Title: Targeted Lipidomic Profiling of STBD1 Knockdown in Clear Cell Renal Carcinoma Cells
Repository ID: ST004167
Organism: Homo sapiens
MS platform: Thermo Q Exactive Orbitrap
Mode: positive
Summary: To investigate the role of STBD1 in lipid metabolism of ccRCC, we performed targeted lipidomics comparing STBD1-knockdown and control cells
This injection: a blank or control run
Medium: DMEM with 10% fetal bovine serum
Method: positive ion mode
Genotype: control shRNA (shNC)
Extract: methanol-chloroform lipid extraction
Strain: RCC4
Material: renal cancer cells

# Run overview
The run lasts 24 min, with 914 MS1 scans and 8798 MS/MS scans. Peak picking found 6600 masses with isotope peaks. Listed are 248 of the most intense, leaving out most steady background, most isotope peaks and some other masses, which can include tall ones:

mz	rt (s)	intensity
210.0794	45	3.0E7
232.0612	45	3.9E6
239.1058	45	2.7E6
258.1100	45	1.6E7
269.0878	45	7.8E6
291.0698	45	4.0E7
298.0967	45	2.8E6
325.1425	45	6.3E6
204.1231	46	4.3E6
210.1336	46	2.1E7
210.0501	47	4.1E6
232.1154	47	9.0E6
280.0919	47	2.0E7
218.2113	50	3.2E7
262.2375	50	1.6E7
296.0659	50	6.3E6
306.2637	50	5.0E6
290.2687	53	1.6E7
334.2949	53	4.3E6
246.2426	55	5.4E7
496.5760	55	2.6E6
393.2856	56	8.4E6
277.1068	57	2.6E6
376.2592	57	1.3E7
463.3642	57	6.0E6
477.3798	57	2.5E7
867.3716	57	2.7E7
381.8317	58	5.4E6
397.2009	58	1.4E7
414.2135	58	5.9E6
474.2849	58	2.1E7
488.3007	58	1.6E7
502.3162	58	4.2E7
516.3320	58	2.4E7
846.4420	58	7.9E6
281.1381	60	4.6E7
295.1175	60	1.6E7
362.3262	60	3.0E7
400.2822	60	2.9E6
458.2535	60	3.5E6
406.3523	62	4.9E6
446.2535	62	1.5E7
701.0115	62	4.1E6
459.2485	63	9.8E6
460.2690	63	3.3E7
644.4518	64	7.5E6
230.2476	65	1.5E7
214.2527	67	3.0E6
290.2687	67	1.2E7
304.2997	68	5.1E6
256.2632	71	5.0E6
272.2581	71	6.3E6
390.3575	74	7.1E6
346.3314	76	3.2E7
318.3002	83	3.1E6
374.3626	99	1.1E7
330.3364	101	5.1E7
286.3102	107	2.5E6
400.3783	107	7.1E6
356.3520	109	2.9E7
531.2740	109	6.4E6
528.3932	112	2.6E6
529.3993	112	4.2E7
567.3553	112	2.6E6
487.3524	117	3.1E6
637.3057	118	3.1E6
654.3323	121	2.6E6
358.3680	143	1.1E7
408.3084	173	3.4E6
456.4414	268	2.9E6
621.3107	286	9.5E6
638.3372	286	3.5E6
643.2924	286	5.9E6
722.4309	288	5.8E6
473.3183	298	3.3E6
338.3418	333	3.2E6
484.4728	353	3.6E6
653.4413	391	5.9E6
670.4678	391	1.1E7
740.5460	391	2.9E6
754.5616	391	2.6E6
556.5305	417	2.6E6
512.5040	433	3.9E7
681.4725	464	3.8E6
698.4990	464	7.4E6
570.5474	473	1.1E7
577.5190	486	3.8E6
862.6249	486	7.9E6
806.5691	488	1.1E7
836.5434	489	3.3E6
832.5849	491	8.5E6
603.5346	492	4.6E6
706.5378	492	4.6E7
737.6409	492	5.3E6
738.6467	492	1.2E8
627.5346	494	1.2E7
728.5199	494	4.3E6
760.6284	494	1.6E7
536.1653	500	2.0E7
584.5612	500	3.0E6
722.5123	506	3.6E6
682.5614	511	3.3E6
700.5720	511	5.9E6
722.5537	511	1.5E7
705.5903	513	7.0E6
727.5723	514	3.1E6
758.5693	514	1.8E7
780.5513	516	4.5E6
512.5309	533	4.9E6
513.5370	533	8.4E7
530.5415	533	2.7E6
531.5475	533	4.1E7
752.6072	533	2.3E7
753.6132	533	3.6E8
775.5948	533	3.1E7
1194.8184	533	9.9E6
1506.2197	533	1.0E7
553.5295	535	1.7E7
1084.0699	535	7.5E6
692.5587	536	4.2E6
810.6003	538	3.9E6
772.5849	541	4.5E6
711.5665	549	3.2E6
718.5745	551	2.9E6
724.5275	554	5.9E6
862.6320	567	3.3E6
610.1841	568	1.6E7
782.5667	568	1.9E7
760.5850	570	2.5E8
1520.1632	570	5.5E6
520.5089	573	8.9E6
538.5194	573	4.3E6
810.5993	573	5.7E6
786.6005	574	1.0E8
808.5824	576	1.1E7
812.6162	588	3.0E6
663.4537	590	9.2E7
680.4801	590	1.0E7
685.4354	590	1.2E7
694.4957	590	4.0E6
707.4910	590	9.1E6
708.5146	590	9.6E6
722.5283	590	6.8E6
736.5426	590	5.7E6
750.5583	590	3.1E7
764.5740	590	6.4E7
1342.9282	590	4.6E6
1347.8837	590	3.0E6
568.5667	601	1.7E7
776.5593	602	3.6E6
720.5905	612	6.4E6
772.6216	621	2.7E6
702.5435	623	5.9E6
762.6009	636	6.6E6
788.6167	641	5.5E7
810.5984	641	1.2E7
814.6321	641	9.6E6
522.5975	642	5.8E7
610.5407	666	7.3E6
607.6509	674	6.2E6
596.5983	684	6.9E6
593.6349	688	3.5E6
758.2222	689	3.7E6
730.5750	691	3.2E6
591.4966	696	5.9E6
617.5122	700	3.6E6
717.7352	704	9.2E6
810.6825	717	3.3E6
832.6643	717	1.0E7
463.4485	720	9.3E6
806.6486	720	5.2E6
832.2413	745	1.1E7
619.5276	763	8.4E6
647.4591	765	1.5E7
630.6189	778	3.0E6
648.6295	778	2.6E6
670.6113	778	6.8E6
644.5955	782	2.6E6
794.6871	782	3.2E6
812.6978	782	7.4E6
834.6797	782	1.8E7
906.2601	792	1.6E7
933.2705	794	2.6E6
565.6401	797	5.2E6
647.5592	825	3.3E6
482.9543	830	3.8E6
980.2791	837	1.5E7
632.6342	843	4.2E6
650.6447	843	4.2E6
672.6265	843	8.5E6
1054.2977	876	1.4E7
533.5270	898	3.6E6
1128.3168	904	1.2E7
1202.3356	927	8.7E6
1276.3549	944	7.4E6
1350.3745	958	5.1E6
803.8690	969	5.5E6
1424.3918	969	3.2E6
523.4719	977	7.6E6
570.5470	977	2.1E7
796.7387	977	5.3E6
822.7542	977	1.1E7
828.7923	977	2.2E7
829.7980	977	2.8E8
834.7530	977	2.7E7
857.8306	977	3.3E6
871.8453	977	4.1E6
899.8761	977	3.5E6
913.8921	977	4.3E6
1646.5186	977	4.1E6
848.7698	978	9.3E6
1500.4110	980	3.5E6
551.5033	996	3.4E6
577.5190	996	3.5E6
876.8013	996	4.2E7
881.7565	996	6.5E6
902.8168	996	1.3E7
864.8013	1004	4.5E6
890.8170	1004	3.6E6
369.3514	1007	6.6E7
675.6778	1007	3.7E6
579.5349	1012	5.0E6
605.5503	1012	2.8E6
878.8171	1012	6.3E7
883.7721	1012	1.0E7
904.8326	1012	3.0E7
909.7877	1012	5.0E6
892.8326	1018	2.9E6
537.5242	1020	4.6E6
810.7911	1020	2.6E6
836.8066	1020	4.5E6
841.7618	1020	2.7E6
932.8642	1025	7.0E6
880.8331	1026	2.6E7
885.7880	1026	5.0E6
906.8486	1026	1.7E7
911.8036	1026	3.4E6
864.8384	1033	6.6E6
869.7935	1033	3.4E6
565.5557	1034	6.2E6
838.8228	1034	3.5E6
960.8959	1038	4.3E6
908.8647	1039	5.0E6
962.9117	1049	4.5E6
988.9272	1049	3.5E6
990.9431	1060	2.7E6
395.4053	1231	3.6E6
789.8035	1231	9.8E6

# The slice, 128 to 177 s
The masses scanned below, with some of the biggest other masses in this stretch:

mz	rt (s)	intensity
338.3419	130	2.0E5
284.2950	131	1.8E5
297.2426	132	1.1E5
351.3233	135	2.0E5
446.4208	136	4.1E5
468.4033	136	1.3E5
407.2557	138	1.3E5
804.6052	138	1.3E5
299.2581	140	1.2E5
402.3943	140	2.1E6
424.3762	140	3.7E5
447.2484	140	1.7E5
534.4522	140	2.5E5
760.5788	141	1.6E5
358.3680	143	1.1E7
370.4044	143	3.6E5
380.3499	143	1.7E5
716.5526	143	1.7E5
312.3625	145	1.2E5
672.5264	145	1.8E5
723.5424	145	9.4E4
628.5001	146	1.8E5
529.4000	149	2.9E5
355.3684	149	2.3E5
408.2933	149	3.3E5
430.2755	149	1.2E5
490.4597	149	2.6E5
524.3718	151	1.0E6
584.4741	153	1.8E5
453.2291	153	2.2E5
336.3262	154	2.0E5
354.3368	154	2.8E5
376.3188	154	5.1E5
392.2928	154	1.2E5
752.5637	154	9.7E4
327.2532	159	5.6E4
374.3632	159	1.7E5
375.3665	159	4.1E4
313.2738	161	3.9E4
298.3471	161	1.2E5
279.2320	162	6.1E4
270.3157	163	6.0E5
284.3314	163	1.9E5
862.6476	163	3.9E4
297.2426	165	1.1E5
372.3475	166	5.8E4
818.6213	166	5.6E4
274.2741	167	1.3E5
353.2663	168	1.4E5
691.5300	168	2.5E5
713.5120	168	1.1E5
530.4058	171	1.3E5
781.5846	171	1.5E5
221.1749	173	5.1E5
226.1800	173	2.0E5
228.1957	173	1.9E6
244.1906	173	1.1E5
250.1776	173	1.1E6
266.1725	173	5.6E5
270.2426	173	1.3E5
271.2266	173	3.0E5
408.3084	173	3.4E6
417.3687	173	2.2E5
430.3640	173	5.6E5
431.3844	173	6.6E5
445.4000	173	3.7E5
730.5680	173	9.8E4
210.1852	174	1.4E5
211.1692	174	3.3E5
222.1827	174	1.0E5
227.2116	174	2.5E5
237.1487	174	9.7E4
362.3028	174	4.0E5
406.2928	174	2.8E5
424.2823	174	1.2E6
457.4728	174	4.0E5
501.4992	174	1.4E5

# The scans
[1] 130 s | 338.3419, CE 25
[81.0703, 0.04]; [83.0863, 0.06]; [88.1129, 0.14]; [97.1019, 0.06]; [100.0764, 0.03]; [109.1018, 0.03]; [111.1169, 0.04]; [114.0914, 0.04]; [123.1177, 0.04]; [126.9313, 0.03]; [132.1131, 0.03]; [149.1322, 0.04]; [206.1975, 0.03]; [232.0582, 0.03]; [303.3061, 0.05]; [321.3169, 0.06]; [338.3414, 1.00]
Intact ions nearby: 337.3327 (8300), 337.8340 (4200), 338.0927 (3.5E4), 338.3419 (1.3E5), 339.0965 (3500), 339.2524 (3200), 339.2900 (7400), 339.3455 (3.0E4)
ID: Composition C22H44NO+; not identified further.
Annotated peaks:
- 338.3414 C22H44NO+ (precursor)
- 321.3169 C22H41O+
- 303.3061 C22H39+
- 149.1322 C11H17+
- 123.1177 C9H15+
- 114.0914 C6H12NO+
- 111.1169 C8H15+
- 109.1018 C8H13+
- 100.0764 C5H10NO+
- 97.1019 C7H13+
- 88.1129 C5H14N+
- 83.0863 C6H11+
- 81.0703 C6H9+

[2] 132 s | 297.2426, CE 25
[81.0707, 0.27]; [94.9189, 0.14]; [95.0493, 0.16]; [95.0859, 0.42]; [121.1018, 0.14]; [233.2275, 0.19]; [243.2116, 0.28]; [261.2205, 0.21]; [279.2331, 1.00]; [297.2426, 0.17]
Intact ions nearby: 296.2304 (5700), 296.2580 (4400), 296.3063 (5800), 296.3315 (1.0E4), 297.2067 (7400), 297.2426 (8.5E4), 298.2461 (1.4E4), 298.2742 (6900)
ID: Composition C18H33O3+; not identified further.
Annotated peaks:
- 297.2426 C18H33O3+ (precursor)
- 279.2331 C18H31O2+
- 243.2116 C18H27+
- 233.2275 C17H29+
- 121.1018 C9H13+
- 95.0859 C7H11+
- 95.0493 C6H7O+
- 81.0707 C6H9+

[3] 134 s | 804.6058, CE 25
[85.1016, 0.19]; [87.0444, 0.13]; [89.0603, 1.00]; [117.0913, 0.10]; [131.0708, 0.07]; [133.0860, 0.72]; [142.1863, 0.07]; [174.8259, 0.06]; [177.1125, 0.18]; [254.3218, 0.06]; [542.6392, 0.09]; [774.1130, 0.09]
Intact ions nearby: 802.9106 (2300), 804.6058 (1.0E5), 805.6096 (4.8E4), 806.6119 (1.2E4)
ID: C40H86NO14+; most likely C40H82O14 as [M+NH4]+. No structure assigned.
Annotated peaks:
- 177.1125 C8H17O4+
- 133.0860 C6H13O3+
- 131.0708 C6H11O3+
- 117.0913 C6H13O2+
- 89.0603 C4H9O2+
- 87.0444 C4H7O2+
- 85.1016 C6H13+
Structure candidates for C40H82O14 [M+NH4]+, most likely first:
- CCCCCCCCCCCCCCOCCOCCOCCOCCOCCOCCOCCOCCOCCOCCOCCOCCOCCO, p=0.49
- something else, p=0.51

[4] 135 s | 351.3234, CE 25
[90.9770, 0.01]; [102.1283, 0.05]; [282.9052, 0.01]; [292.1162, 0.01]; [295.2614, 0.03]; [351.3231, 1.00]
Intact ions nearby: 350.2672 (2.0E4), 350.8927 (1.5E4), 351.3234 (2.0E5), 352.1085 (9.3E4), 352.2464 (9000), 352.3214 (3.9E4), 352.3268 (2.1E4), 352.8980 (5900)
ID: Precursor loses C4H8 to 295.2614. By mass alone: 102.1283 C6H16N+.

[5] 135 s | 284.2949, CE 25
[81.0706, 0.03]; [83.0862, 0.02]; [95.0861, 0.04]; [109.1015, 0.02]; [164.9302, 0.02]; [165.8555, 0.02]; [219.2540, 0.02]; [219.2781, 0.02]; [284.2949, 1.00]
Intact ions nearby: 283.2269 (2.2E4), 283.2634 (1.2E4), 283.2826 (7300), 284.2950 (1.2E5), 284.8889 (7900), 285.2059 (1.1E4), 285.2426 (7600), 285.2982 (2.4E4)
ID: Composition C18H38NO+; not identified further.
Annotated peaks:
- 284.2949 C18H38NO+ (precursor)
- 109.1015 C8H13+
- 95.0861 C7H11+
- 83.0862 C6H11+
- 81.0706 C6H9+

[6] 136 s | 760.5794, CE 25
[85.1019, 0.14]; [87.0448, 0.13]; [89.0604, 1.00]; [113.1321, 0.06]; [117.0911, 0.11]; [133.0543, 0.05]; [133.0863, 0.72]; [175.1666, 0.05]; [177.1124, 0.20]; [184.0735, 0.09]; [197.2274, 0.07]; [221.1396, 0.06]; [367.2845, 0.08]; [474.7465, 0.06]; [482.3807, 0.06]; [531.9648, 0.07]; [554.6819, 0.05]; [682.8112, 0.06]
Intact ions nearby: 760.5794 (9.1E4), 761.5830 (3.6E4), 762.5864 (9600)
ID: C38H82NO13+; most likely C38H78O13 as [M+NH4]+. No structure assigned.
Annotated peaks:
- 221.1396 C10H21O5+
- 197.2274 C14H29+
- 177.1124 C8H17O4+
- 133.0863 C6H13O3+
- 117.0911 C6H13O2+
- 113.1321 C8H17+
- 89.0604 C4H9O2+
- 87.0448 C4H7O2+
- 85.1019 C6H13+

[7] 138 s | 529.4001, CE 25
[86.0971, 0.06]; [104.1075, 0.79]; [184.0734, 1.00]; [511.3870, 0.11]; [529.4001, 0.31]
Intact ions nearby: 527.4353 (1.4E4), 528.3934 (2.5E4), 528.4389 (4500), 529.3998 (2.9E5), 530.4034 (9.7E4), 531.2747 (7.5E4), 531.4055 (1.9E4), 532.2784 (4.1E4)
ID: The ion is best explained as C32H53N2O4+.
Annotated peaks:
- 529.4001 C32H53N2O4+ (precursor)
- 104.1075 C5H14NO+
- 86.0971 C5H12N+

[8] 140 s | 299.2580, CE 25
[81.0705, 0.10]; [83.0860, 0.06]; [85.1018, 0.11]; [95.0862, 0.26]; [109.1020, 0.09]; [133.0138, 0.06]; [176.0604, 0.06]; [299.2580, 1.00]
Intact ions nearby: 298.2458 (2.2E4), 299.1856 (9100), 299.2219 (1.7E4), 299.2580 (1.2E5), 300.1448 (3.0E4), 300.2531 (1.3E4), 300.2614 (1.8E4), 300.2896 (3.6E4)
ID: Composition C18H35O3+; not identified further.
Annotated peaks:
- 299.2580 C18H35O3+ (precursor)
- 109.1020 C8H13+
- 95.0862 C7H11+
- 85.1018 C6H13+
- 83.0860 C6H11+
- 81.0705 C6H9+

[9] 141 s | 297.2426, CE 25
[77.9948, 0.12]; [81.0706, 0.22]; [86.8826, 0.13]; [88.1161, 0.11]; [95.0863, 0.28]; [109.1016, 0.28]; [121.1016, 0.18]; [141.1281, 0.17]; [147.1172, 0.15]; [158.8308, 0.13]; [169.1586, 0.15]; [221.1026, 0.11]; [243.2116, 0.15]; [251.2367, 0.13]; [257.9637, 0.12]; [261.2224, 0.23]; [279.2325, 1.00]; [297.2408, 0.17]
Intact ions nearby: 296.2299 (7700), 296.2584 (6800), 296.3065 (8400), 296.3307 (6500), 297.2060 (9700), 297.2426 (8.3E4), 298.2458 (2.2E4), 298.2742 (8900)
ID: Composition C18H33O3+; not identified further.
Annotated peaks:
- 297.2408 C18H33O3+ (precursor)
- 279.2325 C18H31O2+
- 261.2224 C18H29O+
- 243.2116 C18H27+
- 169.1586 C11H21O+
- 147.1172 C11H15+
- 141.1281 C9H17O+
- 121.1016 C9H13+
- 109.1016 C8H13+
- 95.0863 C7H11+
- 81.0706 C6H9+

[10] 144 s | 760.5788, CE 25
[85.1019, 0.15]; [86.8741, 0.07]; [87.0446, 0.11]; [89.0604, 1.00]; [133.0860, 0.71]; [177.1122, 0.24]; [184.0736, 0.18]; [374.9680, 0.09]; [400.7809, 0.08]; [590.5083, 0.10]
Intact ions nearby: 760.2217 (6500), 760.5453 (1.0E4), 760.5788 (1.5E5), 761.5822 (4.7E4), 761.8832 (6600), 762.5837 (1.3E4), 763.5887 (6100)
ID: C38H82NO13+; most likely C38H78O13 as [M+NH4]+. No structure assigned. Class: Organooxygen compounds.
Annotated peaks:
- 177.1122 C8H17O4+
- 133.0860 C6H13O3+
- 89.0604 C4H9O2+
- 87.0446 C4H7O2+
- 85.1019 C6H13+

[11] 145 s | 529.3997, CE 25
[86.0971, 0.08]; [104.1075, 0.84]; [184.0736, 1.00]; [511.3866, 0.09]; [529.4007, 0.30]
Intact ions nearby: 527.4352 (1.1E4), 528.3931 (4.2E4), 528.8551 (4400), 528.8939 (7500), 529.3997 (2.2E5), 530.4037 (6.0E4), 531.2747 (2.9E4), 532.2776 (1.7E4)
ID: Level 4: C32H53N2O4+.
Annotated peaks:
- 529.4007 C32H53N2O4+ (precursor)
- 104.1075 C5H14NO+
- 86.0971 C5H12N+

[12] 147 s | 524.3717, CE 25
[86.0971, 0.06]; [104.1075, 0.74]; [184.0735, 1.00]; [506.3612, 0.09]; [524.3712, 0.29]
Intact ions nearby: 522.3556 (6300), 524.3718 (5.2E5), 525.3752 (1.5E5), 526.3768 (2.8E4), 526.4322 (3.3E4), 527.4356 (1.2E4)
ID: Level 3: LPC 18:0 | C26H54NO7P | [M+H]+.
Annotated peaks:
- 524.3712 C26H55NO7P+ (precursor)
- 506.3612 C26H53NO6P+
- 184.0735 C5H15NO4P+
- 104.1075 C5H14NO+
- 86.0971 C5H12N+

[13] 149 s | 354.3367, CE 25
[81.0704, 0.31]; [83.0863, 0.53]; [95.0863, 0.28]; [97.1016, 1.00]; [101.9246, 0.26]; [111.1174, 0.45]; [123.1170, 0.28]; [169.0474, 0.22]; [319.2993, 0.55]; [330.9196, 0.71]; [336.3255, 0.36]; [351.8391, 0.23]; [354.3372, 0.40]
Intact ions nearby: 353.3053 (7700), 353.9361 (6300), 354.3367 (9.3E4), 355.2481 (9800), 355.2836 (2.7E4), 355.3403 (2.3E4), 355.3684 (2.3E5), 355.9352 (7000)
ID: Composition C22H44NO2+; not identified further.
Annotated peaks:
- 354.3372 C22H44NO2+ (precursor)
- 123.1170 C9H15+
- 111.1174 C8H15+
- 97.1016 C7H13+
- 95.0863 C7H11+
- 83.0863 C6H11+
- 81.0704 C6H9+
Structure candidates for C22H40O2 [M+NH4]+, most likely first:
- [(E)-nonadec-8-enyl] prop-2-enoate, C=CC(=O)OCCCCCCCC=CCCCCCCCCCC, p=0.13
- something else, p=0.87

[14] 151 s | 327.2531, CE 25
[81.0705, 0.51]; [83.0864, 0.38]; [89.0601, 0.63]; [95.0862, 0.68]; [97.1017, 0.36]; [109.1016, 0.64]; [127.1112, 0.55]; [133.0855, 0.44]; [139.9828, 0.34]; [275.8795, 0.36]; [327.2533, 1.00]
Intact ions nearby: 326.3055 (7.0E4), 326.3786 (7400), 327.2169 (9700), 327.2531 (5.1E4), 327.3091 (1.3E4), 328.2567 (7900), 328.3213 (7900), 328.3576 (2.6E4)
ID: Composition C19H35O4+; not identified further.
Annotated peaks:
- 327.2533 C19H35O4+ (precursor)
- 109.1016 C8H13+
- 97.1017 C7H13+
- 95.0862 C7H11+
- 83.0864 C6H11+
- 81.0705 C6H9+

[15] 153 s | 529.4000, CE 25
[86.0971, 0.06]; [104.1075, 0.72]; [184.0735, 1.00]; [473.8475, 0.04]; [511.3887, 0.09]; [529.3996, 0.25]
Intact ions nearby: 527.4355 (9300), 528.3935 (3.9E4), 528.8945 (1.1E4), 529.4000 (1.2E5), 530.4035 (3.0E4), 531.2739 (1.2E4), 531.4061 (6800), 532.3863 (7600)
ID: The ion is best explained as C32H53N2O4+.
Annotated peaks:
- 529.3996 C32H53N2O4+ (precursor)
- 104.1075 C5H14NO+
- 86.0971 C5H12N+

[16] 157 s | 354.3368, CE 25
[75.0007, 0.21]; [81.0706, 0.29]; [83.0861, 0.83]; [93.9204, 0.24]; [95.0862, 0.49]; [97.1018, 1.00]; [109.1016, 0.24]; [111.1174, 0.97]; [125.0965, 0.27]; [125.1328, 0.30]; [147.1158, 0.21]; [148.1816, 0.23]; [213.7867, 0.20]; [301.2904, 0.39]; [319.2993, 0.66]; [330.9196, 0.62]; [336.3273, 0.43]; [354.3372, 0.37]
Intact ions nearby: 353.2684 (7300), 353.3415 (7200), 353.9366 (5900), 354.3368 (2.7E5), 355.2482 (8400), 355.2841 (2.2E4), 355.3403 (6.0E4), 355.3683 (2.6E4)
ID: Composition C22H44NO2+; not identified further.
Annotated peaks:
- 354.3372 C22H44NO2+ (precursor)
- 336.3273 C22H42NO+
- 301.2904 C22H37+
- 125.1328 C9H17+
- 125.0965 C8H13O+
- 111.1174 C8H15+
- 109.1016 C8H13+
- 97.1018 C7H13+
- 95.0862 C7H11+
- 83.0861 C6H11+
- 81.0706 C6H9+

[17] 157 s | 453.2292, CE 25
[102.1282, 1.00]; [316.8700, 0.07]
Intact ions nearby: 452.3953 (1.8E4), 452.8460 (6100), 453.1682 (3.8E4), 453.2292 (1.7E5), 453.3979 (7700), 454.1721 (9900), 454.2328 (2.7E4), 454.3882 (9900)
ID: Best ion formula, uncertain: C27H33O6+. Possibly formed in the source. Some main peaks are unassigned, so the spectrum may be mixed.

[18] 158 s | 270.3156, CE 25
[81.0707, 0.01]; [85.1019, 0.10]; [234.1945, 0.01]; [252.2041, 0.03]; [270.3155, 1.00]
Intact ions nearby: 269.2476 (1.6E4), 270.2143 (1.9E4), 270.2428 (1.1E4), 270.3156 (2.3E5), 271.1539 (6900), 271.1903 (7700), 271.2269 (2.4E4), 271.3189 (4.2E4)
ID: Composition C18H40N+; not identified further.
Annotated peaks:
- 270.3155 C18H40N+ (precursor)
- 85.1019 C6H13+

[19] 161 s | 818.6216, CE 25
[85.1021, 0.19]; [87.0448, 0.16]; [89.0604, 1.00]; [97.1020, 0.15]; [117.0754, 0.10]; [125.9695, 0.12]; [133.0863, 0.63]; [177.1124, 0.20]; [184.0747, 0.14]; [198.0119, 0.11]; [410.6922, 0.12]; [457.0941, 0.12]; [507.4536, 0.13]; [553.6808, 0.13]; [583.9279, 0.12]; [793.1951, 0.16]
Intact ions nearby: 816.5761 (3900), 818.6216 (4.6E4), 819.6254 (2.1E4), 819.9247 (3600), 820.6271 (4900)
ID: C41H88NO14+; most likely C41H84O14 as [M+NH4]+. No structure assigned.
Annotated peaks:
- 177.1124 C8H17O4+
- 133.0863 C6H13O3+
- 97.1020 C7H13+
- 89.0604 C4H9O2+
- 87.0448 C4H7O2+
- 85.1021 C6H13+
Structure candidates for C41H84O14 [M+NH4]+, most likely first:
- CCCCCCCCCCCCCCCOCCOCCOCCOCCOCCOCCOCCOCCOCCOCCOCCOCCOCCO, p=0.50
- something else, p=0.50

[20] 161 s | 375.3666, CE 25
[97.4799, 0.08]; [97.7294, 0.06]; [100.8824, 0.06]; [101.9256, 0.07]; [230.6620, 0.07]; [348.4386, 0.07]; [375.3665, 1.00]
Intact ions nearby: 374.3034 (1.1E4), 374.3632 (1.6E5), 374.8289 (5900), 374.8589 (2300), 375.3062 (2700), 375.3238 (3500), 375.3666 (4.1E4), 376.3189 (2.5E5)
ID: Best ion formula, uncertain: C22H48NO3+. The selected precursor is its M+1 isotope peak.

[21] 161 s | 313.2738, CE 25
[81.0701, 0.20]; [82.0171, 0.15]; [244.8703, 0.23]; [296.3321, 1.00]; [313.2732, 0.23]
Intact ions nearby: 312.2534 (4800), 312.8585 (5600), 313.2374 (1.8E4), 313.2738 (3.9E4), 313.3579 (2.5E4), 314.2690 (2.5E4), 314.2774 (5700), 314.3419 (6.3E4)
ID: Best ion formula, uncertain: C19H37O3+. This scan alone may not settle the call. Some main peaks are unassigned, so the spectrum may be mixed. The spectrum may be mixed.

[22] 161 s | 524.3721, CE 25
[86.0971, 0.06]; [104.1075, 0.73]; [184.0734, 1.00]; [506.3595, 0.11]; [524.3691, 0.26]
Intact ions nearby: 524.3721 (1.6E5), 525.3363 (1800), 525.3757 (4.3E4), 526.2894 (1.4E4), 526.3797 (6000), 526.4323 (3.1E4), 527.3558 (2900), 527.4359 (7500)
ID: Fragments are those of a lysophosphatidylcholine. Mass fits LPC 18:0, C26H54NO7P, as [M+H]+. Branching and the place of the chain on the backbone are not determined.
Annotated peaks:
- 524.3691 C26H55NO7P+ (precursor)
- 184.0734 C5H15NO4P+
- 104.1075 C5H14NO+
- 86.0971 C5H12N+

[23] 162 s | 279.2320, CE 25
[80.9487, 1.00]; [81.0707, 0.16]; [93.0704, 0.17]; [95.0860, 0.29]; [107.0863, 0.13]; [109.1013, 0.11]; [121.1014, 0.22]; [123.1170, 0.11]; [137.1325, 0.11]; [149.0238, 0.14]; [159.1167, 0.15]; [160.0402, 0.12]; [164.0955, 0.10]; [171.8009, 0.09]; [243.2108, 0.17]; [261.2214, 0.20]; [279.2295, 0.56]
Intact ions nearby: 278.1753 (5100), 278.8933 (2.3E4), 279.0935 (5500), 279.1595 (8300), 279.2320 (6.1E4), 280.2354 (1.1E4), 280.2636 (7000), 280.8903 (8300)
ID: Precursor loses 2 H2O to 243.2108. By mass alone: 123.1170 C9H15+, 121.1014 C9H13+, 109.1013 C8H13+, 107.0863 C8H11+, 95.0860 C7H11+, 93.0704 C7H9+, 81.0707 C6H9+.

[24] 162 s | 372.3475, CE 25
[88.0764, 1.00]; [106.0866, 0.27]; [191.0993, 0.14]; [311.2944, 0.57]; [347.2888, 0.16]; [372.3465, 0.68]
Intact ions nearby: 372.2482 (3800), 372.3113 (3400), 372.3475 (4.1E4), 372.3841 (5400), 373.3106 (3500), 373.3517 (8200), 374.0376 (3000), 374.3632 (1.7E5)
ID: By mass alone: 106.0866 C4H12NO2+, 88.0764 C4H10NO+.

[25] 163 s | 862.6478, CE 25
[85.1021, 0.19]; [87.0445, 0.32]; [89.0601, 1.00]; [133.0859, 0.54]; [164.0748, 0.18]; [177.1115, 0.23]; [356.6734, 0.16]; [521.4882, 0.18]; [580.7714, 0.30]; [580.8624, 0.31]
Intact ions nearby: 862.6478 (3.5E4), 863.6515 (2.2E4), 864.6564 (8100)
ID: C43H92NO15+; most likely C43H88O15 as [M+NH4]+. No structure assigned. Class: Organooxygen compounds. This scan alone may not settle the call.
Annotated peaks:
- 133.0859 C6H13O3+
- 89.0601 C4H9O2+
- 87.0445 C4H7O2+
- 85.1021 C6H13+
Structure candidates for C43H88O15 [M+NH4]+, most likely first:
- CCCCCCCCCCCCCCCOCCOCCOCCOCCOCCOCCOCCOCCOCCOCCOCCOCCOCCOCCO, p=0.15
- CCCCCCCCCCCCCOCC(C)OCC(C)OCCOCCOCCOCCOCCOCCOCCOCCOCCOCCOCCOCCO (in silico), p=0.04
- something else, p=0.81

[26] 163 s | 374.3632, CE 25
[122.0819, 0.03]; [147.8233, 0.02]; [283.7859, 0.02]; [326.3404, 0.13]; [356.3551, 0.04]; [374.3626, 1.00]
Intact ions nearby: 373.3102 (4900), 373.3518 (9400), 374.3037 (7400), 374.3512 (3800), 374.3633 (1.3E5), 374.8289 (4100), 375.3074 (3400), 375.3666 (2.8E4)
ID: Best ion formula, uncertain: C22H48NO3+.

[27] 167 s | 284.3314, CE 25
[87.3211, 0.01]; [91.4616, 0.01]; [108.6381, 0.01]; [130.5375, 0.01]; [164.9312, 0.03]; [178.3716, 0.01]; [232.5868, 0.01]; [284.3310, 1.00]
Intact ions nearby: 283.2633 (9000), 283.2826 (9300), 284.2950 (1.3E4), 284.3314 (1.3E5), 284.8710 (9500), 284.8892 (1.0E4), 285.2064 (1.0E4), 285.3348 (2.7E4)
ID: Best ion formula, uncertain: C19H42N+. This scan alone may not settle the call.

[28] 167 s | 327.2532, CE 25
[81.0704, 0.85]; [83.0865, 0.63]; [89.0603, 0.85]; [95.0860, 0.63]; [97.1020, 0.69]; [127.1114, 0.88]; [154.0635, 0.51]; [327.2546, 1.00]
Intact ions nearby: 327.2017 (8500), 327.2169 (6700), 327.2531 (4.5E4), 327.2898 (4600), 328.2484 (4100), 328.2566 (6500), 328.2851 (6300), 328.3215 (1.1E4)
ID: Composition C19H35O4+; not identified further.
Annotated peaks:
- 327.2546 C19H35O4+ (precursor)
- 154.0635 C8H10O3+•
- 127.1114 C8H15O+
- 97.1020 C7H13+
- 95.0860 C7H11+
- 83.0865 C6H11+
- 81.0704 C6H9+

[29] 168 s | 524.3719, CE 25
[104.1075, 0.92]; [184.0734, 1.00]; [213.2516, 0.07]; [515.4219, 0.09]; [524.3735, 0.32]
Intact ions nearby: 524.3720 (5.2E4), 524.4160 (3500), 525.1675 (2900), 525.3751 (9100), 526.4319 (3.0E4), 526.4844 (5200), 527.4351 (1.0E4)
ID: Composition C26H55NO7P+; not identified further.
Annotated peaks:
- 524.3735 C26H55NO7P+ (precursor)
- 184.0734 C5H15NO4P+
- 104.1075 C5H14NO+

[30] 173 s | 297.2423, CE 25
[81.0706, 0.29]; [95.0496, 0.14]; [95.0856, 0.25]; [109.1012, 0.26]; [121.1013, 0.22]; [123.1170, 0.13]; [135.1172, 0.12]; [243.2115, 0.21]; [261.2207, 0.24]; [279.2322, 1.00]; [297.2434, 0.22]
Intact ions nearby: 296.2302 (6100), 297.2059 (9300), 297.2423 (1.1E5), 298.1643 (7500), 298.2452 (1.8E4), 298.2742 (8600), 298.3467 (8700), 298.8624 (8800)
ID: Composition C18H33O3+; not identified further.
Annotated peaks:
- 297.2434 C18H33O3+ (precursor)
- 279.2322 C18H31O2+
- 243.2115 C18H27+
- 135.1172 C10H15+
- 123.1170 C9H15+
- 121.1013 C9H13+
- 109.1012 C8H13+
- 95.0856 C7H11+
- 95.0496 C6H7O+
- 81.0706 C6H9+

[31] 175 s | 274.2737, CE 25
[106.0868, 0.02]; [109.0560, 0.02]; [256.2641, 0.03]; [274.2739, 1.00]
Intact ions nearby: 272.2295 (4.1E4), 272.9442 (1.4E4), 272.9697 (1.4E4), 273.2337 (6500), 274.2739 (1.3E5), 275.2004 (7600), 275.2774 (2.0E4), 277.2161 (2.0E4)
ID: Composition C16H36NO2+; not identified further.
Annotated peaks:
- 274.2739 C16H36NO2+ (precursor)
- 256.2641 C16H34NO+
- 106.0868 C4H12NO2+
Structure candidates, most likely first:
- Palmitic acid, CCCCCCCCCCCCCCCC(=O)O as [M+NH4]+, p=0.27
- Lauryldiethanolamine, CCCCCCCCCCCCN(CCO)CCO as [M+H]+, p=0.06
- something else, p=0.67

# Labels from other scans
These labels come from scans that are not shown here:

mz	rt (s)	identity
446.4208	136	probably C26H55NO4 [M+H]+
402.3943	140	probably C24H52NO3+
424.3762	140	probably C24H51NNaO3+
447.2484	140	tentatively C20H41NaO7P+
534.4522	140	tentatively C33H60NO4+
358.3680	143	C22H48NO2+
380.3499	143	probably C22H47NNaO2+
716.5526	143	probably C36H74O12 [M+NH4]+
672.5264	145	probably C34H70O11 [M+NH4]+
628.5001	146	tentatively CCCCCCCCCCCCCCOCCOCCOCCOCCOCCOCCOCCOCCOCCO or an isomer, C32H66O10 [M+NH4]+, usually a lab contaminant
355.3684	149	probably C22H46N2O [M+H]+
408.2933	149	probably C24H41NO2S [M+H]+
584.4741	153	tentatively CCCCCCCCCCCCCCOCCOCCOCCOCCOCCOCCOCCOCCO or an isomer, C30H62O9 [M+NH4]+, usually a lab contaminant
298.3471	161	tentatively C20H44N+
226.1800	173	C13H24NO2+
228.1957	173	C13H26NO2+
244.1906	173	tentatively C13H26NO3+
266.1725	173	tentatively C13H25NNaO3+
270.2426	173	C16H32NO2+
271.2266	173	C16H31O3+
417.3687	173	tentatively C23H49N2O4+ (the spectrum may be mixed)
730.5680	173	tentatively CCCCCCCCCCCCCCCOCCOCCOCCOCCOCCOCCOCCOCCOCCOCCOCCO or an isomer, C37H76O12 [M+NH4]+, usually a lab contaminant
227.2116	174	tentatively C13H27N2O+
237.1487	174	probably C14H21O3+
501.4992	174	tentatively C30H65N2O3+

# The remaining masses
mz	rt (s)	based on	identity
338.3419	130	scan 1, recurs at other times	C22H44NO+ (perhaps background, or a peak's tail)
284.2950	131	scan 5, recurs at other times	C18H38NO+ (perhaps background, or a peak's tail)
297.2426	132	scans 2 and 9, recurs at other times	C18H33O3+ (perhaps background, or a peak's tail)
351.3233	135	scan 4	not assigned
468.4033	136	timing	probably [M+Na]+ of the molecule that gives 446.4208 (C26H55NO4)
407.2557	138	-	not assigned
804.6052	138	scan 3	probably C40H82O14 [M+NH4]+
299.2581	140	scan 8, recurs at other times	C18H35O3+ (perhaps background, or a peak's tail)
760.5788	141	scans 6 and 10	probably C38H78O13 [M+NH4]+
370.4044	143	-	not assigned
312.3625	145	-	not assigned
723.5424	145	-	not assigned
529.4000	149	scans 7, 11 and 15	C32H53N2O4+
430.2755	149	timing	probably [M+Na]+ of the molecule that gives 408.2933 (C24H41NO2S)
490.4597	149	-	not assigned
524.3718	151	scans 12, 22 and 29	LPC 18:0, C26H54NO7P [M+H]+
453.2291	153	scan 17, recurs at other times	tentatively C27H33O6+ (the spectrum may be mixed) (perhaps background, or a peak's tail)
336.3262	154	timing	probably [M+H-H2O]+ of the molecule that gives 354.3368 (C22H43NO2)
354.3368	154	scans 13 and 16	C22H44NO2+, which with 376.3188, 392.2928 and 336.3262 fits [M+H]+ of C22H43NO2
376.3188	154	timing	probably [M+Na]+ of the molecule that gives 354.3368 (C22H43NO2)
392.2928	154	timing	probably [M+K]+ of the molecule that gives 354.3368 (C22H43NO2)
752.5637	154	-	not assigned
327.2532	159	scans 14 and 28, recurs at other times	C19H35O4+ (perhaps background, or a peak's tail)
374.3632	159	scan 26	tentatively C22H48NO3+
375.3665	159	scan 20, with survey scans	probably an isotope peak of 374.3632
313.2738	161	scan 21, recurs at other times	tentatively C19H37O3+ (the spectrum may be mixed) (perhaps background, or a peak's tail)
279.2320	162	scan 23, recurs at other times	not assigned (perhaps background, or a peak's tail)
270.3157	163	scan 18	C18H40N+
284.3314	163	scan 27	tentatively C19H42N+
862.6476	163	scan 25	probably C43H88O15 [M+NH4]+
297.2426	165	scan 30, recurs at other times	C18H33O3+ (perhaps background, or a peak's tail)
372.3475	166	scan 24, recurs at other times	not assigned (perhaps background, or a peak's tail)
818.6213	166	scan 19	probably C41H84O14 [M+NH4]+
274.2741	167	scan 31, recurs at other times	C16H36NO2+ (perhaps background, or a peak's tail)
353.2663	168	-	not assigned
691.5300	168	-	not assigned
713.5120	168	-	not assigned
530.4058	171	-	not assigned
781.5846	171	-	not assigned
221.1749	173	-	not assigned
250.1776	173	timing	probably [M+Na]+ of the molecule that gives 228.1957 (C13H25NO2)
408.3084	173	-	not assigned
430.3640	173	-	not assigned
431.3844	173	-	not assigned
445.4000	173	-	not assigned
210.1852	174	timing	probably [M+H-H2O]+ of the molecule that gives 228.1957 (C13H25NO2)
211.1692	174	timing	probably [M+H-NH3]+ of the molecule that gives 228.1957 (C13H25NO2)
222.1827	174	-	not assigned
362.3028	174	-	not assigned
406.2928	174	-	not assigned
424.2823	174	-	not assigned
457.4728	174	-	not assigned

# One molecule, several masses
- At 136 s, 2 masses probably come from one molecule, C26H55NO4: 446.4208 [M+H]+ and 468.4033 [M+Na]+.
- At 149 s, 2 masses probably come from one molecule, C24H41NO2S: 408.2933 [M+H]+ and 430.2755 [M+Na]+.
- At 154 s, 4 masses probably come from one molecule, C22H43NO2: 354.3368 [M+H]+, 376.3188 [M+Na]+, 392.2928 [M+K]+ and 336.3262 [M+H-H2O]+.
- At 173 s, 4 masses probably come from one molecule, C13H25NO2: 228.1957 [M+H]+, 250.1776 [M+Na]+, 210.1852 [M+H-H2O]+ and 211.1692 [M+H-NH3]+.